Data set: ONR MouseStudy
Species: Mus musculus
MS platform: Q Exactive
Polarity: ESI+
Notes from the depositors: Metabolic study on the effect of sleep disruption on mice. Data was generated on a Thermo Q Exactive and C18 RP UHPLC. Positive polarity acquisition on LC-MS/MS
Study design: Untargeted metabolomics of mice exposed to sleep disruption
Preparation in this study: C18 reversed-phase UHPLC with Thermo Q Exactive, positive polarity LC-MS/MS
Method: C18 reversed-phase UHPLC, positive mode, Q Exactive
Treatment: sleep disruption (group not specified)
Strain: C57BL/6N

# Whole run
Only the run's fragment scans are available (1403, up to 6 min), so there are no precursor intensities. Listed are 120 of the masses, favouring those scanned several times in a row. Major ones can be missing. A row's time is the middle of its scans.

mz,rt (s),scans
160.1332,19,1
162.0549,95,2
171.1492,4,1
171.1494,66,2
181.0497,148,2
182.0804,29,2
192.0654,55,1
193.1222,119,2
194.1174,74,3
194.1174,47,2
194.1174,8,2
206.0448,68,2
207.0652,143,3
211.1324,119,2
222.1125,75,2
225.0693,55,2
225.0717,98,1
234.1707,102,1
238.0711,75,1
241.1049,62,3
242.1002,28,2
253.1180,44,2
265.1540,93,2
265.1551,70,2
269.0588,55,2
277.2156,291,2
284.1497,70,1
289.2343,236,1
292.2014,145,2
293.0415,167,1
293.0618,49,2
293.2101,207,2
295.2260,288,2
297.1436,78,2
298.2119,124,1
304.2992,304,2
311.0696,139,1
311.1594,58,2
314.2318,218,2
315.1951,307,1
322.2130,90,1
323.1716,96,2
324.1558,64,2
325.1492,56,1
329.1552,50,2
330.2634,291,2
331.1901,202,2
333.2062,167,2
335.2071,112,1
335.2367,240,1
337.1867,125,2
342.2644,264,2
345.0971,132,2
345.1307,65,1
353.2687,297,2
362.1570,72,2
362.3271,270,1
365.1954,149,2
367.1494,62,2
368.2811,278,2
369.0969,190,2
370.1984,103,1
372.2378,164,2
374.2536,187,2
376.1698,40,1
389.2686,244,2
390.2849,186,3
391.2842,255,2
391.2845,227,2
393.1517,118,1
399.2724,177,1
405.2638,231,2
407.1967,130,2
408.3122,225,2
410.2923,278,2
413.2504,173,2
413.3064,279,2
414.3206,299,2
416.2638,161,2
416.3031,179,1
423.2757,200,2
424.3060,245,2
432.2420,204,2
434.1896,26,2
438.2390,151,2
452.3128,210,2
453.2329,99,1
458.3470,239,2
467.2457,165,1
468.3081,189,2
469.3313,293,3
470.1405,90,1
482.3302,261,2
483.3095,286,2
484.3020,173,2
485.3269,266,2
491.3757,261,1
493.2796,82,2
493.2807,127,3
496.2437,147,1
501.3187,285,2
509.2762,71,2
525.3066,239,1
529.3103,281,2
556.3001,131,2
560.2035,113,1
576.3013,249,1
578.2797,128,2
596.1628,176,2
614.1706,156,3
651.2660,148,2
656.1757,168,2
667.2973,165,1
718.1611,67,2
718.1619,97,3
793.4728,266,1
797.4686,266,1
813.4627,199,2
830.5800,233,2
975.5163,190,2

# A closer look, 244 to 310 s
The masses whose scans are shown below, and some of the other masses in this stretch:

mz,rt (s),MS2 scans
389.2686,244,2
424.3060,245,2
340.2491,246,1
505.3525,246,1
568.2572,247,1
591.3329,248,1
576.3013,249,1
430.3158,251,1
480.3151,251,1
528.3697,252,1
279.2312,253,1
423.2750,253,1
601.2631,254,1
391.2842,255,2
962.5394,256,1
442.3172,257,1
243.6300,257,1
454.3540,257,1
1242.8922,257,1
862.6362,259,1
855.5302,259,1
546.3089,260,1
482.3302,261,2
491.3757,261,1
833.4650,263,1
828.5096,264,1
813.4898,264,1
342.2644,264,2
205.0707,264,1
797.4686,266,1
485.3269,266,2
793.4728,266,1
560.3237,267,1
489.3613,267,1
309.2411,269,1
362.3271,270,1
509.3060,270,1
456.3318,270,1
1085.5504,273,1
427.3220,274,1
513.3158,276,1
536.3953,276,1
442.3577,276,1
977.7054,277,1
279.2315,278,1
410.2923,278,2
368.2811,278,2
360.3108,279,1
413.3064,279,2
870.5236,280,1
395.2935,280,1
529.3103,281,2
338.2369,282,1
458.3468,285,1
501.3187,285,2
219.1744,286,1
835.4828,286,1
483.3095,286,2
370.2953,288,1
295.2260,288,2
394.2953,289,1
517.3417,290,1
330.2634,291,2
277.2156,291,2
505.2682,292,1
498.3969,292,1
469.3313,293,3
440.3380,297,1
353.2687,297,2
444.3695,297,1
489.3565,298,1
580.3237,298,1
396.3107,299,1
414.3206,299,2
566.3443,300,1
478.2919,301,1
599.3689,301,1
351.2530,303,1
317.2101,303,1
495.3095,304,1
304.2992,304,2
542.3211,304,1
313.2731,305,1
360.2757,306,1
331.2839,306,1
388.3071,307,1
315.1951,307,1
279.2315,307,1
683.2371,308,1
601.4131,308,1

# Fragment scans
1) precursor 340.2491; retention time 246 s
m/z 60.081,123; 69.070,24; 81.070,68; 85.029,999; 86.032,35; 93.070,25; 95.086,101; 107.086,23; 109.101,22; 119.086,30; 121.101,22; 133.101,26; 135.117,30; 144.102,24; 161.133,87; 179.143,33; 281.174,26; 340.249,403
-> acylcarnitine; CAR 12:2; C19H33NO4; [M+H]+.
Annotated peaks:
  340.249: C19H34NO4+ precursor
  161.133: C12H17+
  95.086: C7H11+
  85.029: C4H5O2+
  81.070: C6H9+
  60.081: C3H10N+

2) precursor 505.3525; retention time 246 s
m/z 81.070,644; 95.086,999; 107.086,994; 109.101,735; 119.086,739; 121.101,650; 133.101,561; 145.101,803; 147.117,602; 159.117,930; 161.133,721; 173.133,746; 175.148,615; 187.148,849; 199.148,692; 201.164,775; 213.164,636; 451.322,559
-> C30H49O6+; most likely C30H48O6 as [M+H]+. No structure assigned. (p = 0.98). Likely class: Prenol lipids.
Candidates for C30H48O6 [M+H]+, with the chance of each:
  Myrianthic acid, CC1CCC2(C(=O)O)CCC3(C)C(=CCC4C5(C)CC(O)C(O)C(C)(CO)C5CCC43C)C2C1(C)O, p=7%
  CC1(C)CCC23C(=O)OC4(CCC5C6(C)CC(O)C(O)C(C)(CO)C6CCC5(C)C4(C)CC2O)C3C1, p=5%
  not listed, p=88%
Annotated peaks:
  451.322: C30H43O3+
  213.164: C16H21+
  201.164: C15H21+
  199.148: C15H19+
  187.148: C14H19+
  175.148: C13H19+
  173.133: C13H17+
  161.133: C12H17+
  159.117: C12H15+
  147.117: C11H15+
  145.101: C11H13+
  133.101: C10H13+
  121.101: C9H13+
  119.086: C9H11+
  109.101: C8H13+
  107.086: C8H11+
  95.086: C7H11+
  81.070: C6H9+

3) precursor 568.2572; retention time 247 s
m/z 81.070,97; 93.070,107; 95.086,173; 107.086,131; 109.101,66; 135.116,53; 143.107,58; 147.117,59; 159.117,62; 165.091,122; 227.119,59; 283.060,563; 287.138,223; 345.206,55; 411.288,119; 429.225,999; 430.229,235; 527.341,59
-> C26H43NNaO9S+; most likely C26H43NO9S as [M+Na]+. No structure assigned. This ion alone may not settle the call. (p = 0.89).
Annotated peaks:
  411.288: C25H40NaO3+
  287.138: C13H21NO6+•
  165.091: C10H13O2+
  159.117: C12H15+
  147.117: C11H15+
  143.107: C8H15O2+
  135.116: C10H15+
  109.101: C8H13+
  107.086: C8H11+
  95.086: C7H11+
  93.070: C7H9+
  81.070: C6H9+

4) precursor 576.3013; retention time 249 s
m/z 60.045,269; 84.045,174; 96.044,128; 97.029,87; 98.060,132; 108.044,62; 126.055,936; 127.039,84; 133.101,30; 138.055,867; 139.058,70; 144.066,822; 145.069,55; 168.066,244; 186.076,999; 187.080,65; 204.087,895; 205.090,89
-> Ion formula probably C27H46NO12+. (p = 0.75).
Annotated peaks:
  204.087: C8H14NO5+
  186.076: C8H12NO4+
  168.066: C8H10NO3+
  144.066: C6H10NO3+
  138.055: C7H8NO2+
  127.039: C6H7O3+
  126.055: C6H8NO2+
  108.044: C6H6NO+
  98.060: C5H8NO+
  97.029: C5H5O2+
  96.044: C5H6NO+
  84.045: C4H6NO+
  60.045: C2H6NO+

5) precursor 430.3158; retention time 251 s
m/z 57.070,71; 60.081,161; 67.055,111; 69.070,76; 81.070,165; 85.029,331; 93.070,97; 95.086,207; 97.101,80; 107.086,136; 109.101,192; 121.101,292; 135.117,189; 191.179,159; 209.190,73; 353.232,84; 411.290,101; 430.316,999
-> Lipid: CAR 16:1;O2 (C23H43NO6, [M+H]+).
Annotated peaks:
  430.316: C23H44NO6+ precursor
  353.232: C20H33O5+
  209.190: C14H25O+
  191.179: C14H23+
  135.117: C10H15+
  121.101: C9H13+
  109.101: C8H13+
  107.086: C8H11+
  97.101: C7H13+
  95.086: C7H11+
  93.070: C7H9+
  85.029: C4H5O2+
  81.070: C6H9+
  69.070: C5H9+
  67.055: C5H7+
  60.081: C3H10N+
  57.070: C4H9+

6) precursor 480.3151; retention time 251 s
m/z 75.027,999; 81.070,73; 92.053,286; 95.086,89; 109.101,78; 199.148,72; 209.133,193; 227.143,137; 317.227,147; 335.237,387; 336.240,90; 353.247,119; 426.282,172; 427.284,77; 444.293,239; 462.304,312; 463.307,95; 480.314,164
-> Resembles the [M+H]+ spectrum of a known compound (CSCCNC1CCC2(C)C(C1)CC(O)C1C2CC(O)C2(C)C(C(C)CCC(=O)O)CCC12, m/z 482.3299); the precursor differs by -H2. So [M+H]+ of C27H45NO4S. Treat the relationship as a lead only.
Annotated peaks:
  480.314: C27H46NO4S+ precursor
  462.304: C27H44NO3S+
  444.293: C27H42NO2S+
  353.247: C24H33O2+
  335.237: C24H31O+
  317.227: C24H29+
  227.143: C16H19O+
  209.133: C16H17+
  199.148: C15H19+
  109.101: C8H13+
  95.086: C7H11+
  92.053: C3H10NS+
  81.070: C6H9+
  75.027: C3H7S+

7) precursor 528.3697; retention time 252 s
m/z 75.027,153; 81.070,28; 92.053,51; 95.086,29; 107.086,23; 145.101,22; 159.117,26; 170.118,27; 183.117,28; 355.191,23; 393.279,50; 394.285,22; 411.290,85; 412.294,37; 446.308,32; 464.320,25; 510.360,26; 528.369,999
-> Mass differences fit H2O to 510.360. By mass alone: 159.117 C12H15+, 145.101 C11H13+, 107.086 C8H11+, 95.086 C7H11+, 81.070 C6H9+. No formula scored well. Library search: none.

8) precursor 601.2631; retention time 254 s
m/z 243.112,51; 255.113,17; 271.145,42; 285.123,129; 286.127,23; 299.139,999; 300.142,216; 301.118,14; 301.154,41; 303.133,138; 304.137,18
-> The ion is C33H37N4O7+. (p = 0.95). Likely class: Tetrapyrroles and derivatives.
Annotated peaks:
  303.133: C16H19N2O4+
  301.154: C17H21N2O3+
  299.139: C17H19N2O3+
  285.123: C16H17N2O3+
  271.145: C16H19N2O2+
  243.112: C14H15N2O2+

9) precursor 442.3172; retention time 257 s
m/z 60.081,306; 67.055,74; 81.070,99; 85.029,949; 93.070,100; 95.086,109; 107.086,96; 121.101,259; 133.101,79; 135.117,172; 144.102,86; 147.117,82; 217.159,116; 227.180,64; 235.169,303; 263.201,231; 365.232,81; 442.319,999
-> CAR 17:2;O2, C24H43NO6, [M+H]+; acylcarnitine by its class-specific fragments.
Annotated peaks:
  442.319: C24H44NO6+ precursor
  365.232: C21H33O5+
  263.201: C17H27O2+
  235.169: C15H23O2+
  227.180: C17H23+
  217.159: C15H21O+
  147.117: C11H15+
  144.102: C7H14NO2+
  135.117: C10H15+
  133.101: C10H13+
  121.101: C9H13+
  107.086: C8H11+
  95.086: C7H11+
  93.070: C7H9+
  85.029: C4H5O2+
  81.070: C6H9+
  67.055: C5H7+
  60.081: C3H10N+

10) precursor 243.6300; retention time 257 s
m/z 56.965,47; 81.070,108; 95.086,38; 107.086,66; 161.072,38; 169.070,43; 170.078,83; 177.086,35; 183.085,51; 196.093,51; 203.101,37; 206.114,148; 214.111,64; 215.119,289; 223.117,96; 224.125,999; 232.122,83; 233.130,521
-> No formula scored well. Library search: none.

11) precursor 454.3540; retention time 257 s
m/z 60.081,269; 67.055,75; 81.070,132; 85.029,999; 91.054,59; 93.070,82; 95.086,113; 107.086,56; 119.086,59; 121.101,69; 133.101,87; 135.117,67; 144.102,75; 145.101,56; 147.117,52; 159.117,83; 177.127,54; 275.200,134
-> Level 3: CAR 19:2;O | C26H47NO5 | [M+H]+.
Annotated peaks:
  177.127: C12H17O+
  159.117: C12H15+
  147.117: C11H15+
  145.101: C11H13+
  144.102: C7H14NO2+
  135.117: C10H15+
  133.101: C10H13+
  121.101: C9H13+
  119.086: C9H11+
  107.086: C8H11+
  95.086: C7H11+
  93.070: C7H9+
  91.054: C7H7+
  85.029: C4H5O2+
  81.070: C6H9+
  67.055: C5H7+
  60.081: C3H10N+

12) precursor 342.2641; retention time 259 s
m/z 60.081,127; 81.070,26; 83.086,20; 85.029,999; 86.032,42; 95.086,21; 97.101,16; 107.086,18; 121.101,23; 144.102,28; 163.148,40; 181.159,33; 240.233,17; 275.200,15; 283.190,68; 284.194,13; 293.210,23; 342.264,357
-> Lipid: CAR 12:1 (C19H35NO4, [M+H]+). Double-bond position and branching are not determined.
Annotated peaks:
  342.264: C19H36NO4+ precursor
  283.190: C16H27O4+
  85.029: C4H5O2+
  60.081: C3H10N+

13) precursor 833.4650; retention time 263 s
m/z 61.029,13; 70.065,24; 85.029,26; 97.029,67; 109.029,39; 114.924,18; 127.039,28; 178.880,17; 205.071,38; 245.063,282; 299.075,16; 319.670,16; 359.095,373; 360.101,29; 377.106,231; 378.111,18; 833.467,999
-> C43H70NaO14+; most likely C43H70O14 as [M+Na]+. No structure assigned. (p = 0.97). Likely class: Prenol lipids.
Annotated peaks:
  833.467: C43H70NaO14+ precursor
  359.095: C13H20NaO10+
  245.063: C8H14NaO7+
  205.071: C8H13O6+
  127.039: C6H7O3+
  109.029: C6H5O2+
  97.029: C5H5O2+
  85.029: C4H5O2+

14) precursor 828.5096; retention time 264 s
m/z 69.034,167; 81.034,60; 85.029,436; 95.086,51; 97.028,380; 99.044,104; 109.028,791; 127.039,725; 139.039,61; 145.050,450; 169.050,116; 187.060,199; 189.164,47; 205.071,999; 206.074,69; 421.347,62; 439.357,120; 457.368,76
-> Elutes with scan 13, and the two masses fit one molecule, C43H70O14, as [M+Na]+ there and [M+NH4]+ here. That would make the ion C43H74NO14+.
Annotated peaks:
  457.368: C30H49O3+
  439.357: C30H47O2+
  421.347: C30H45O+
  205.071: C8H13O6+
  189.164: C14H21+
  187.060: C8H11O5+
  169.050: C8H9O4+
  145.050: C6H9O4+
  139.039: C7H7O3+
  127.039: C6H7O3+
  109.028: C6H5O2+
  99.044: C5H7O2+
  97.028: C5H5O2+
  95.086: C7H11+
  85.029: C4H5O2+
  81.034: C5H5O+
  69.034: C4H5O+

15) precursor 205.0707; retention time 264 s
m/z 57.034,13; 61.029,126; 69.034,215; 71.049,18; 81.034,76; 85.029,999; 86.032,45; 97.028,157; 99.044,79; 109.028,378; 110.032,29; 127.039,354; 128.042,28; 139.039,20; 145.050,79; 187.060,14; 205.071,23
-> The ion is C8H13O6+. (p = 1.00).
Annotated peaks:
  205.071: C8H13O6+ precursor
  145.050: C6H9O4+
  127.039: C6H7O3+
  109.028: C6H5O2+
  99.044: C5H7O2+
  97.028: C5H5O2+
  85.029: C4H5O2+
  81.034: C5H5O+
  69.034: C4H5O+
  61.029: C2H5O2+

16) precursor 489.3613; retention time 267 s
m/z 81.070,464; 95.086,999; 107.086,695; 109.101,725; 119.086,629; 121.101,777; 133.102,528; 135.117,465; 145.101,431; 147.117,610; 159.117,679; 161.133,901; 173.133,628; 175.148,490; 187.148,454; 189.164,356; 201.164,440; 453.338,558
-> C30H49O5+; most likely C30H48O5 as [M+H]+. No structure assigned. (p = 0.83).
Annotated peaks:
  453.338: C30H45O3+
  201.164: C15H21+
  189.164: C14H21+
  187.148: C14H19+
  175.148: C13H19+
  173.133: C13H17+
  161.133: C12H17+
  159.117: C12H15+
  147.117: C11H15+
  145.101: C11H13+
  135.117: C10H15+
  133.102: C10H13+
  121.101: C9H13+
  119.086: C9H11+
  109.101: C8H13+
  107.086: C8H11+
  95.086: C7H11+
  81.070: C6H9+

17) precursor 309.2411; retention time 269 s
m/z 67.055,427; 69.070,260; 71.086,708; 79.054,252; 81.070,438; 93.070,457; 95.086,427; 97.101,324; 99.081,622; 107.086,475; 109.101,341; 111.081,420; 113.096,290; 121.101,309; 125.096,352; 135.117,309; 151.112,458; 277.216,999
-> The ion is C19H33O3+. (p = 1.00). Likely class: Fatty Acyls.
Annotated peaks:
  277.216: C18H29O2+
  151.112: C10H15O+
  135.117: C10H15+
  125.096: C8H13O+
  121.101: C9H13+
  113.096: C7H13O+
  111.081: C7H11O+
  109.101: C8H13+
  107.086: C8H11+
  99.081: C6H11O+
  97.101: C7H13+
  95.086: C7H11+
  93.070: C7H9+
  81.070: C6H9+
  79.054: C6H7+
  71.086: C5H11+
  69.070: C5H9+
  67.055: C5H7+

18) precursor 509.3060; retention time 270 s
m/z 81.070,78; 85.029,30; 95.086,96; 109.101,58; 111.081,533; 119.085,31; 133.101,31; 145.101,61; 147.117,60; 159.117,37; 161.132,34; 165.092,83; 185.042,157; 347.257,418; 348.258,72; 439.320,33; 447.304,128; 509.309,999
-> C26H46NaO8+; most likely C26H46O8 as [M+Na]+. No structure assigned. (p = 0.94).
Annotated peaks:
  509.309: C26H46NaO8+ precursor
  347.257: C20H36NaO3+
  185.042: C6H10NaO5+
  165.092: C10H13O2+
  161.132: C12H17+
  159.117: C12H15+
  147.117: C11H15+
  145.101: C11H13+
  133.101: C10H13+
  119.085: C9H11+
  111.081: C7H11O+
  109.101: C8H13+
  95.086: C7H11+
  85.029: C4H5O2+
  81.070: C6H9+

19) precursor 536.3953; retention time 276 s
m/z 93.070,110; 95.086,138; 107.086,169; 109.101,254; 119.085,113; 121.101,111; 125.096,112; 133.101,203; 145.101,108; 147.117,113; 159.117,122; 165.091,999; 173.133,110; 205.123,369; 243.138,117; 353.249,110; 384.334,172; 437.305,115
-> C31H54NO6+; most likely C31H50O6 as [M+NH4]+. No structure assigned. (p = 0.80).
Annotated peaks:
  437.305: C29H41O3+
  243.138: C16H19O2+
  205.123: C13H17O2+
  173.133: C13H17+
  165.091: C10H13O2+
  159.117: C12H15+
  147.117: C11H15+
  145.101: C11H13+
  133.101: C10H13+
  125.096: C8H13O+
  121.101: C9H13+
  119.085: C9H11+
  109.101: C8H13+
  107.086: C8H11+
  95.086: C7H11+
  93.070: C7H9+

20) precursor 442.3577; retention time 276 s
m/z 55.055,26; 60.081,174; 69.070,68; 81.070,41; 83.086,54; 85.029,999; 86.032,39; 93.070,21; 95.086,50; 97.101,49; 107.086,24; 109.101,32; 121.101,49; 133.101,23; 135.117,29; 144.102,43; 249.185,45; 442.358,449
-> By mass alone: 85.029 C4H5O2+, 83.086 C6H11+, 69.070 C5H9+, 60.081 C3H10N+. No formula scored well. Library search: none.

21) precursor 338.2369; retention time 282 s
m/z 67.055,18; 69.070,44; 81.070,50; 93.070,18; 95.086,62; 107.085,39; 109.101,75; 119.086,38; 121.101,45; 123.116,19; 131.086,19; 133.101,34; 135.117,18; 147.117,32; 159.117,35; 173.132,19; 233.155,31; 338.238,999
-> By mass alone: 173.132 C13H17+, 159.117 C12H15+, 147.117 C11H15+, 135.117 C10H15+, 133.101 C10H13+, 131.086 C10H11+, 123.116 C9H15+, 121.101 C9H13+, 119.086 C9H11+, 109.101 C8H13+, 107.085 C8H11+, 95.086 C7H11+, 93.070 C7H9+, 81.070 C6H9+, 69.070 C5H9+, 67.055 C5H7+. No formula scored well. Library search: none.

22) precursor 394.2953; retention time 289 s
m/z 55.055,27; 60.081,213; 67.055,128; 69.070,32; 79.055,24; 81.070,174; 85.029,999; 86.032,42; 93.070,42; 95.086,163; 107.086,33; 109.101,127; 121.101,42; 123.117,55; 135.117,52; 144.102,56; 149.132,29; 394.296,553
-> Fragments are those of a acylcarnitine. Mass fits CAR 16:3, C23H39NO4, as [M+H]+. The chain is known only by its carbons and double bonds.
Annotated peaks:
  394.296: C23H40NO4+ precursor
  144.102: C7H14NO2+
  135.117: C10H15+
  123.117: C9H15+
  121.101: C9H13+
  109.101: C8H13+
  95.086: C7H11+
  93.070: C7H9+
  85.029: C4H5O2+
  81.070: C6H9+
  67.055: C5H7+
  60.081: C3H10N+

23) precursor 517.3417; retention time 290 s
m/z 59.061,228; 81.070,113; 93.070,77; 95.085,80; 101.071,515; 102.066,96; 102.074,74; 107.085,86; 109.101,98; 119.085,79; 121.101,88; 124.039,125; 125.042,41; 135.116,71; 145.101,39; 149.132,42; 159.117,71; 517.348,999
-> By mass alone: 159.117 C12H15+, 149.132 C11H17+, 145.101 C11H13+, 135.116 C10H15+, 121.101 C9H13+, 119.085 C9H11+, 109.101 C8H13+, 107.085 C8H11+, 101.071 C4H9N2O+, 95.085 C7H11+, 93.070 C7H9+, 81.070 C6H9+, 59.061 C2H7N2+. Ranked ion formulas (unconfirmed): C33H45N2O3+ 0.24. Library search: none.

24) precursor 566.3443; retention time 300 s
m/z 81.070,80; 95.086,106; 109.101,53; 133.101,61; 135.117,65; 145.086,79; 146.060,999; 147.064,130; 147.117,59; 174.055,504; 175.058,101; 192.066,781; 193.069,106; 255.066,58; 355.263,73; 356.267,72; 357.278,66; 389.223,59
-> C34H48NO6+; most likely C34H47NO6 as [M+H]+. No structure assigned. (p = 0.87).
Candidates for C34H47NO6 [M+H]+, with the chance of each:
  CC(CCC(=O)O)C1CCC2C3C(O)CC4CC(OC(=O)CC5C(=O)Nc6ccccc65)CCC4(C)C3CCC12C (in silico), p=17%
  CC(CCC(=O)O)C1CCC2C3CC(O)C4CC(OC(=O)CC5C(=O)Nc6ccccc65)CCC4(C)C3CCC12C (in silico), p=5%
  not listed, p=78%
Annotated peaks:
  357.278: C24H37O2+
  355.263: C24H35O2+
  255.066: C15H11O4+
  192.066: C10H10NO3+
  174.055: C10H8NO2+
  147.117: C11H15+
  146.060: C9H8NO+
  145.086: C7H13O3+
  135.117: C10H15+
  133.101: C10H13+
  109.101: C8H13+
  95.086: C7H11+
  81.070: C6H9+

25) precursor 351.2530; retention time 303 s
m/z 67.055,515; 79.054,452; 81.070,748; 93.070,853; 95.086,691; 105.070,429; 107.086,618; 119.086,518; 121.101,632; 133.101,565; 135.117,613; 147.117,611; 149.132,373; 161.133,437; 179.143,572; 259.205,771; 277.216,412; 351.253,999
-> A weak lead: MG 18:4, C21H34O4, [M+H]+. (p = 0.68).
Annotated peaks:
  351.253: C21H35O4+ precursor
  277.216: C18H29O2+
  259.205: C18H27O+
  179.143: C12H19O+
  161.133: C12H17+
  149.132: C11H17+
  147.117: C11H15+
  135.117: C10H15+
  133.101: C10H13+
  121.101: C9H13+
  119.086: C9H11+
  107.086: C8H11+
  105.070: C8H9+
  95.086: C7H11+
  93.070: C7H9+
  81.070: C6H9+
  79.054: C6H7+
  67.055: C5H7+

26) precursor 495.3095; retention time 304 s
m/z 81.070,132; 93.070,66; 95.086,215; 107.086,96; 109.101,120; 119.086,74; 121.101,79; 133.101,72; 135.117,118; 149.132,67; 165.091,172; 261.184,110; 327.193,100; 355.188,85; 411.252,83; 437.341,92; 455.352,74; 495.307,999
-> Ion formula probably C29H44NaO5+. This ion alone may not settle the call. (p = 0.62).
Annotated peaks:
  495.307: C29H44NaO5+ precursor
  355.188: C20H28NaO4+
  327.193: C19H28NaO3+
  261.184: C17H25O2+
  165.091: C10H13O2+
  149.132: C11H17+
  135.117: C10H15+
  133.101: C10H13+
  121.101: C9H13+
  119.086: C9H11+
  109.101: C8H13+
  107.086: C8H11+
  95.086: C7H11+
  93.070: C7H9+
  81.070: C6H9+

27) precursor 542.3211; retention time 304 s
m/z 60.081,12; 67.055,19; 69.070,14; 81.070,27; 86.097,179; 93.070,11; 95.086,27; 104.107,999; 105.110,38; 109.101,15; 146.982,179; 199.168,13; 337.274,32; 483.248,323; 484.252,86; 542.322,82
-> C26H50NNaO7P+; most likely C26H50NO7P as [M+Na]+. No structure assigned. (p = 0.97). Likely class: Glycerophospholipids.
Annotated peaks:
  542.322: C26H50NNaO7P+ precursor
  483.248: C23H41NaO7P+
  146.982: C2H5NaO4P+
  104.107: C5H14NO+
  86.097: C5H12N+

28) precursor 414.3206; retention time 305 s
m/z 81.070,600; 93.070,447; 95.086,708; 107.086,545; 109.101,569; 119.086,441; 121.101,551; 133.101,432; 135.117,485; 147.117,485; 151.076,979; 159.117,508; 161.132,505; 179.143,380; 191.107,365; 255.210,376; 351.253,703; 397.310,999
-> Ion formula probably C23H44NO5+. A better scan would help confirm this. (p = 0.78).
Annotated peaks:
  351.253: C21H35O4+
  191.107: C12H15O2+
  179.143: C12H19O+
  161.132: C12H17+
  159.117: C12H15+
  151.076: C9H11O2+
  147.117: C11H15+
  135.117: C10H15+
  133.101: C10H13+
  121.101: C9H13+
  119.086: C9H11+
  109.101: C8H13+
  107.086: C8H11+
  95.086: C7H11+
  93.070: C7H9+
  81.070: C6H9+

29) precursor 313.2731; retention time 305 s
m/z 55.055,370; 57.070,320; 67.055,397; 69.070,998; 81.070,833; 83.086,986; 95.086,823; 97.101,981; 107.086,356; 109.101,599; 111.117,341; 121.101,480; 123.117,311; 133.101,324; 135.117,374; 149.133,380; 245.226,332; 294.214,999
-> The ion is C19H37O3+. (p = 1.00). Likely class: Fatty Acyls.
Candidates for C19H36O3 [M+H]+, with the chance of each:
  CCCCCCCCC1OC1CCCCCCCC(=O)OC, p=11%
  not listed, p=89%
Annotated peaks:
  245.226: C18H29+
  149.133: C11H17+
  135.117: C10H15+
  133.101: C10H13+
  123.117: C9H15+
  121.101: C9H13+
  111.117: C8H15+
  109.101: C8H13+
  107.086: C8H11+
  97.101: C7H13+
  95.086: C7H11+
  83.086: C6H11+
  81.070: C6H9+
  69.070: C5H9+
  67.055: C5H7+
  57.070: C4H9+
  55.055: C4H7+

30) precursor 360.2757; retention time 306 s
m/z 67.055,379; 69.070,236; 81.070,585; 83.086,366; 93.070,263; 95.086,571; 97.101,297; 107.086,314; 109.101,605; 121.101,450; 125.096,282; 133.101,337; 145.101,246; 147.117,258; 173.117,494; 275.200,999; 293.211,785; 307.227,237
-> A weak lead: FA 18:2;O3 methyl ester, C19H34O5, [M+NH4]+. (p = 0.53).
Annotated peaks:
  307.227: C19H31O3+
  293.211: C18H29O3+
  275.200: C18H27O2+
  173.117: C9H17O3+
  147.117: C11H15+
  145.101: C11H13+
  133.101: C10H13+
  125.096: C8H13O+
  121.101: C9H13+
  109.101: C8H13+
  107.086: C8H11+
  97.101: C7H13+
  95.086: C7H11+
  93.070: C7H9+
  83.086: C6H11+
  81.070: C6H9+
  69.070: C5H9+
  67.055: C5H7+

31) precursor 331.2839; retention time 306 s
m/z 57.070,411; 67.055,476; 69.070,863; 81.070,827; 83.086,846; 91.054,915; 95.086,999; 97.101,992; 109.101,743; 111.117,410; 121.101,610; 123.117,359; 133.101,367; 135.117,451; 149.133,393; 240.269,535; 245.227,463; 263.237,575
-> C19H39O4+; most likely C19H38O4 as [M+H]+. No structure assigned. (p = 0.97). Likely class: Fatty Acyls.
Candidates for C19H38O4 [M+H]+, with the chance of each:
  methyl 9,18-dihydroxyoctadecanoate, COC(=O)CCCCCCCC(O)CCCCCCCCCO, p=18%
  methyl 10,18-dihydroxyoctadecanoate, COC(=O)CCCCCCCCC(O)CCCCCCCCO, p=16%
  methyl 9,10-dihydroxyoctadecanoate, CCCCCCCCC(O)C(O)CCCCCCCC(=O)OC, p=4%
  not listed, p=62%
Annotated peaks:
  263.237: C18H31O+
  245.227: C18H29+
  149.133: C11H17+
  135.117: C10H15+
  133.101: C10H13+
  123.117: C9H15+
  121.101: C9H13+
  111.117: C8H15+
  109.101: C8H13+
  97.101: C7H13+
  95.086: C7H11+
  91.054: C7H7+
  83.086: C6H11+
  81.070: C6H9+
  69.070: C5H9+
  67.055: C5H7+
  57.070: C4H9+

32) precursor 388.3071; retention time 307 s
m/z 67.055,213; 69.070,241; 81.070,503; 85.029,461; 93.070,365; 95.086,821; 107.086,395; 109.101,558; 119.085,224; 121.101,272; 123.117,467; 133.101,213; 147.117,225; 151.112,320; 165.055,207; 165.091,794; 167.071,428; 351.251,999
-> By mass alone: 151.112 C10H15O+, 147.117 C11H15+, 133.101 C10H13+, 123.117 C9H15+, 121.101 C9H13+, 119.085 C9H11+, 109.101 C8H13+, 107.086 C8H11+, 95.086 C7H11+, 93.070 C7H9+, 85.029 C4H5O2+, 81.070 C6H9+, 69.070 C5H9+, 67.055 C5H7+. Ranked ion formulas (unconfirmed): C21H42NO5+ 0.33. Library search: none.

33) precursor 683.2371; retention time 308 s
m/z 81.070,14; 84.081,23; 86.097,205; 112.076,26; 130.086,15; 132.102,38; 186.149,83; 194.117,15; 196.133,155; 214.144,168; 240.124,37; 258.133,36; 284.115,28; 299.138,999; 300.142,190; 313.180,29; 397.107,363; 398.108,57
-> Ion formula probably C33H39N4O10S+. (p = 0.66).
Candidates for C33H38N4O10S [M+H]+, with the chance of each:
  C=CC1=C(C)C(=Cc2[nH]c(Cc3[nH]c(C=C4NC(=O)C(C)=C4CCOS(=O)(=O)O)c(C)c3CCC(=O)O)c(CCC(=O)O)c2C)NC1=O (in silico), p=7%
  C=CC1=C(C)C(=O)NC1=Cc1[nH]c(Cc2[nH]c(C=C3NC(=O)C(CCOS(=O)(=O)O)=C3C)c(C)c2CCC(=O)O)c(CCC(=O)O)c1C (in silico), p=4%
  not listed, p=89%
Annotated peaks:
  214.144: C11H20NO3+
  196.133: C11H18NO2+
  186.149: C10H20NO2+
  86.097: C5H12N+

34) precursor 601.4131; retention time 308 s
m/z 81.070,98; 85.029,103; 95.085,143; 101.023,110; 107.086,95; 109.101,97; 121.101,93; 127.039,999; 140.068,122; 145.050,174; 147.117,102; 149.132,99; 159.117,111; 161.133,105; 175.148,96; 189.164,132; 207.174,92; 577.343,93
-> By mass alone: 161.133 C12H17+, 159.117 C12H15+, 149.132 C11H17+, 147.117 C11H15+, 121.101 C9H13+, 109.101 C8H13+, 107.086 C8H11+, 101.023 C4H5O3+, 95.085 C7H11+, 85.029 C4H5O2+, 81.070 C6H9+. Ranked ion formulas (unconfirmed): C36H57O7+ 0.10. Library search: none.

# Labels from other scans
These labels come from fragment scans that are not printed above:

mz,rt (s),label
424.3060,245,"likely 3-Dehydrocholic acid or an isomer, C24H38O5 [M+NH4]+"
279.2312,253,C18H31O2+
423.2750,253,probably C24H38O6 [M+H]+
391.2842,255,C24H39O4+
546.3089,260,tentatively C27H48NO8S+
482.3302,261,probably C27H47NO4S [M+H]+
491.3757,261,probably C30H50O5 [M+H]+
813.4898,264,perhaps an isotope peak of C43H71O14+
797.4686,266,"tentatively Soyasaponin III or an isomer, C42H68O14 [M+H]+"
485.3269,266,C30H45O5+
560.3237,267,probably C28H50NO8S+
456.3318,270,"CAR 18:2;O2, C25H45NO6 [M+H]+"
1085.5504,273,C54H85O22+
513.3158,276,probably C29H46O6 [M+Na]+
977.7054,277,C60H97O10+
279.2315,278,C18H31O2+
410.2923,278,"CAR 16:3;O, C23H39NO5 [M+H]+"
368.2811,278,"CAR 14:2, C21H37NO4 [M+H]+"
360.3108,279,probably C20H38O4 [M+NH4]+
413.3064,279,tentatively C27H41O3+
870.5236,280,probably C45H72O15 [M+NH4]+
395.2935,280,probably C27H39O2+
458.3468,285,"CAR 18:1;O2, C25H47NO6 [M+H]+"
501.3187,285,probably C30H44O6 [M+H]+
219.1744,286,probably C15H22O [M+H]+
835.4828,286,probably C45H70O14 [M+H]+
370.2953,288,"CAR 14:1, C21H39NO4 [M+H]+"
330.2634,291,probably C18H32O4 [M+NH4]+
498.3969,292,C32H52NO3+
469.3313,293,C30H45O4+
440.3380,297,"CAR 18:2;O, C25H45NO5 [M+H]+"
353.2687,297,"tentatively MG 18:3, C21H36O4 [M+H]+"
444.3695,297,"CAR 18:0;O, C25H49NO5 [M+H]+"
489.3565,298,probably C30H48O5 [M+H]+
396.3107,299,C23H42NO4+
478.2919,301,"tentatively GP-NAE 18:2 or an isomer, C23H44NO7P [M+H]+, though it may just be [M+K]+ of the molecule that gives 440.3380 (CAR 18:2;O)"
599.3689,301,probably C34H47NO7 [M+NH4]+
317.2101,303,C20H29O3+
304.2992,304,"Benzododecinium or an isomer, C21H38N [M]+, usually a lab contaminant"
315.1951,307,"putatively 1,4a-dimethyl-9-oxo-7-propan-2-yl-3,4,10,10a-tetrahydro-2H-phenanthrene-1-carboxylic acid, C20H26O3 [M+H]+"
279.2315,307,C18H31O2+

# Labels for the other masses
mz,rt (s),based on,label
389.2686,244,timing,probably [M+H-H2O]+ of the molecule that gives 424.3060 (likely 3-Dehydrocholic acid or an isomer)
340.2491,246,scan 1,"CAR 12:2, C19H33NO4 [M+H]+"
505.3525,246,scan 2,probably C30H48O6 [M+H]+
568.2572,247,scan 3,probably C26H43NO9S [M+Na]+
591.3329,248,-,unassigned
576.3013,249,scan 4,tentatively C27H46NO12+
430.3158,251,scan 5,"CAR 16:1;O2, C23H43NO6 [M+H]+"
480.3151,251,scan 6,probably C27H45NO4S [M+H]+
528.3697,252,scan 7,unassigned
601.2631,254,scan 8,C33H37N4O7+
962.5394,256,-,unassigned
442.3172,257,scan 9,"CAR 17:2;O2, C24H43NO6 [M+H]+"
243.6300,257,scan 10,unassigned
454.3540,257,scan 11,"CAR 19:2;O, C26H47NO5 [M+H]+"
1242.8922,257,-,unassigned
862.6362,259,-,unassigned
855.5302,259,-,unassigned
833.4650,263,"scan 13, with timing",probably [M+Na]+ of the molecule that gives 828.5096 (C43H70O14)
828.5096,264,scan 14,probably C43H70O14 [M+NH4]+
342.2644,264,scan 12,"CAR 12:1, C19H35NO4 [M+H]+"
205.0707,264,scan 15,C8H13O6+
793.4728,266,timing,probably [M+H-H2O]+ of the molecule that gives 828.5096 (C43H70O14)
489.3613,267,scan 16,probably C30H48O5 [M+H]+
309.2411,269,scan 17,C19H33O3+
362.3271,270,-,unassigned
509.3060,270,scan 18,probably C26H46O8 [M+Na]+
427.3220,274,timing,probably [M+NH4]+ of the molecule that gives 410.2923 (CAR 16:3;O)
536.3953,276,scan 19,probably C31H50O6 [M+NH4]+
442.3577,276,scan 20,unassigned
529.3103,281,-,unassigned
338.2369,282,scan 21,unassigned
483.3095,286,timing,probably [M+H-H2O]+ of the molecule that gives 501.3187 (C30H44O6)
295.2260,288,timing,probably [M+H-H2O]+ of the molecule that gives 330.2634 (C18H32O4)
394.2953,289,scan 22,"CAR 16:3, C23H39NO4 [M+H]+"
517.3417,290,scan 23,unassigned
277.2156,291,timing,probably [M+H-2H2O]+ of the molecule that gives 330.2634 (C18H32O4)
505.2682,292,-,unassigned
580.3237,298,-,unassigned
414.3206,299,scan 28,tentatively C23H44NO5+
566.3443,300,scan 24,probably C34H47NO6 [M+H]+
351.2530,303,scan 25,"tentatively MG 18:4, C21H34O4 [M+H]+"
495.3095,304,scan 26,tentatively C29H44NaO5+
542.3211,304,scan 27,probably C26H50NO7P [M+Na]+
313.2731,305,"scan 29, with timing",probably [M+H-H2O]+ of the molecule that gives 331.2839 (C19H38O4)
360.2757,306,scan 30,"tentatively FA 18:2;O3 methyl ester, C19H34O5 [M+NH4]+"
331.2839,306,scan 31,probably C19H38O4 [M+H]+
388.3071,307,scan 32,unassigned
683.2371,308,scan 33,tentatively C33H39N4O10S+
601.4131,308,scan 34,unassigned

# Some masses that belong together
- At 245 s, 2 masses probably come from one molecule, likely 3-Dehydrocholic acid or an isomer (C24H38O5): 424.3060 [M+NH4]+ and 389.2686 [M+H-H2O]+.
- At 264 s, 3 masses probably come from one molecule, C43H70O14: 828.5096 [M+NH4]+, 833.4650 [M+Na]+ and 793.4728 [M+H-H2O]+.
- At 278 s, 2 masses probably come from one molecule, CAR 16:3;O (C23H39NO5): 410.2923 [M+H]+ and 427.3220 [M+NH4]+.
- At 285 s, 2 masses probably come from one molecule, C30H44O6: 501.3187 [M+H]+ and 483.3095 [M+H-H2O]+.
- At 291 s, 3 masses probably come from one molecule, C18H32O4: 330.2634 [M+NH4]+, 295.2260 [M+H-H2O]+ and 277.2156 [M+H-2H2O]+.
- At 306 s, 2 masses probably come from one molecule, C19H38O4: 331.2839 [M+H]+ and 313.2731 [M+H-H2O]+.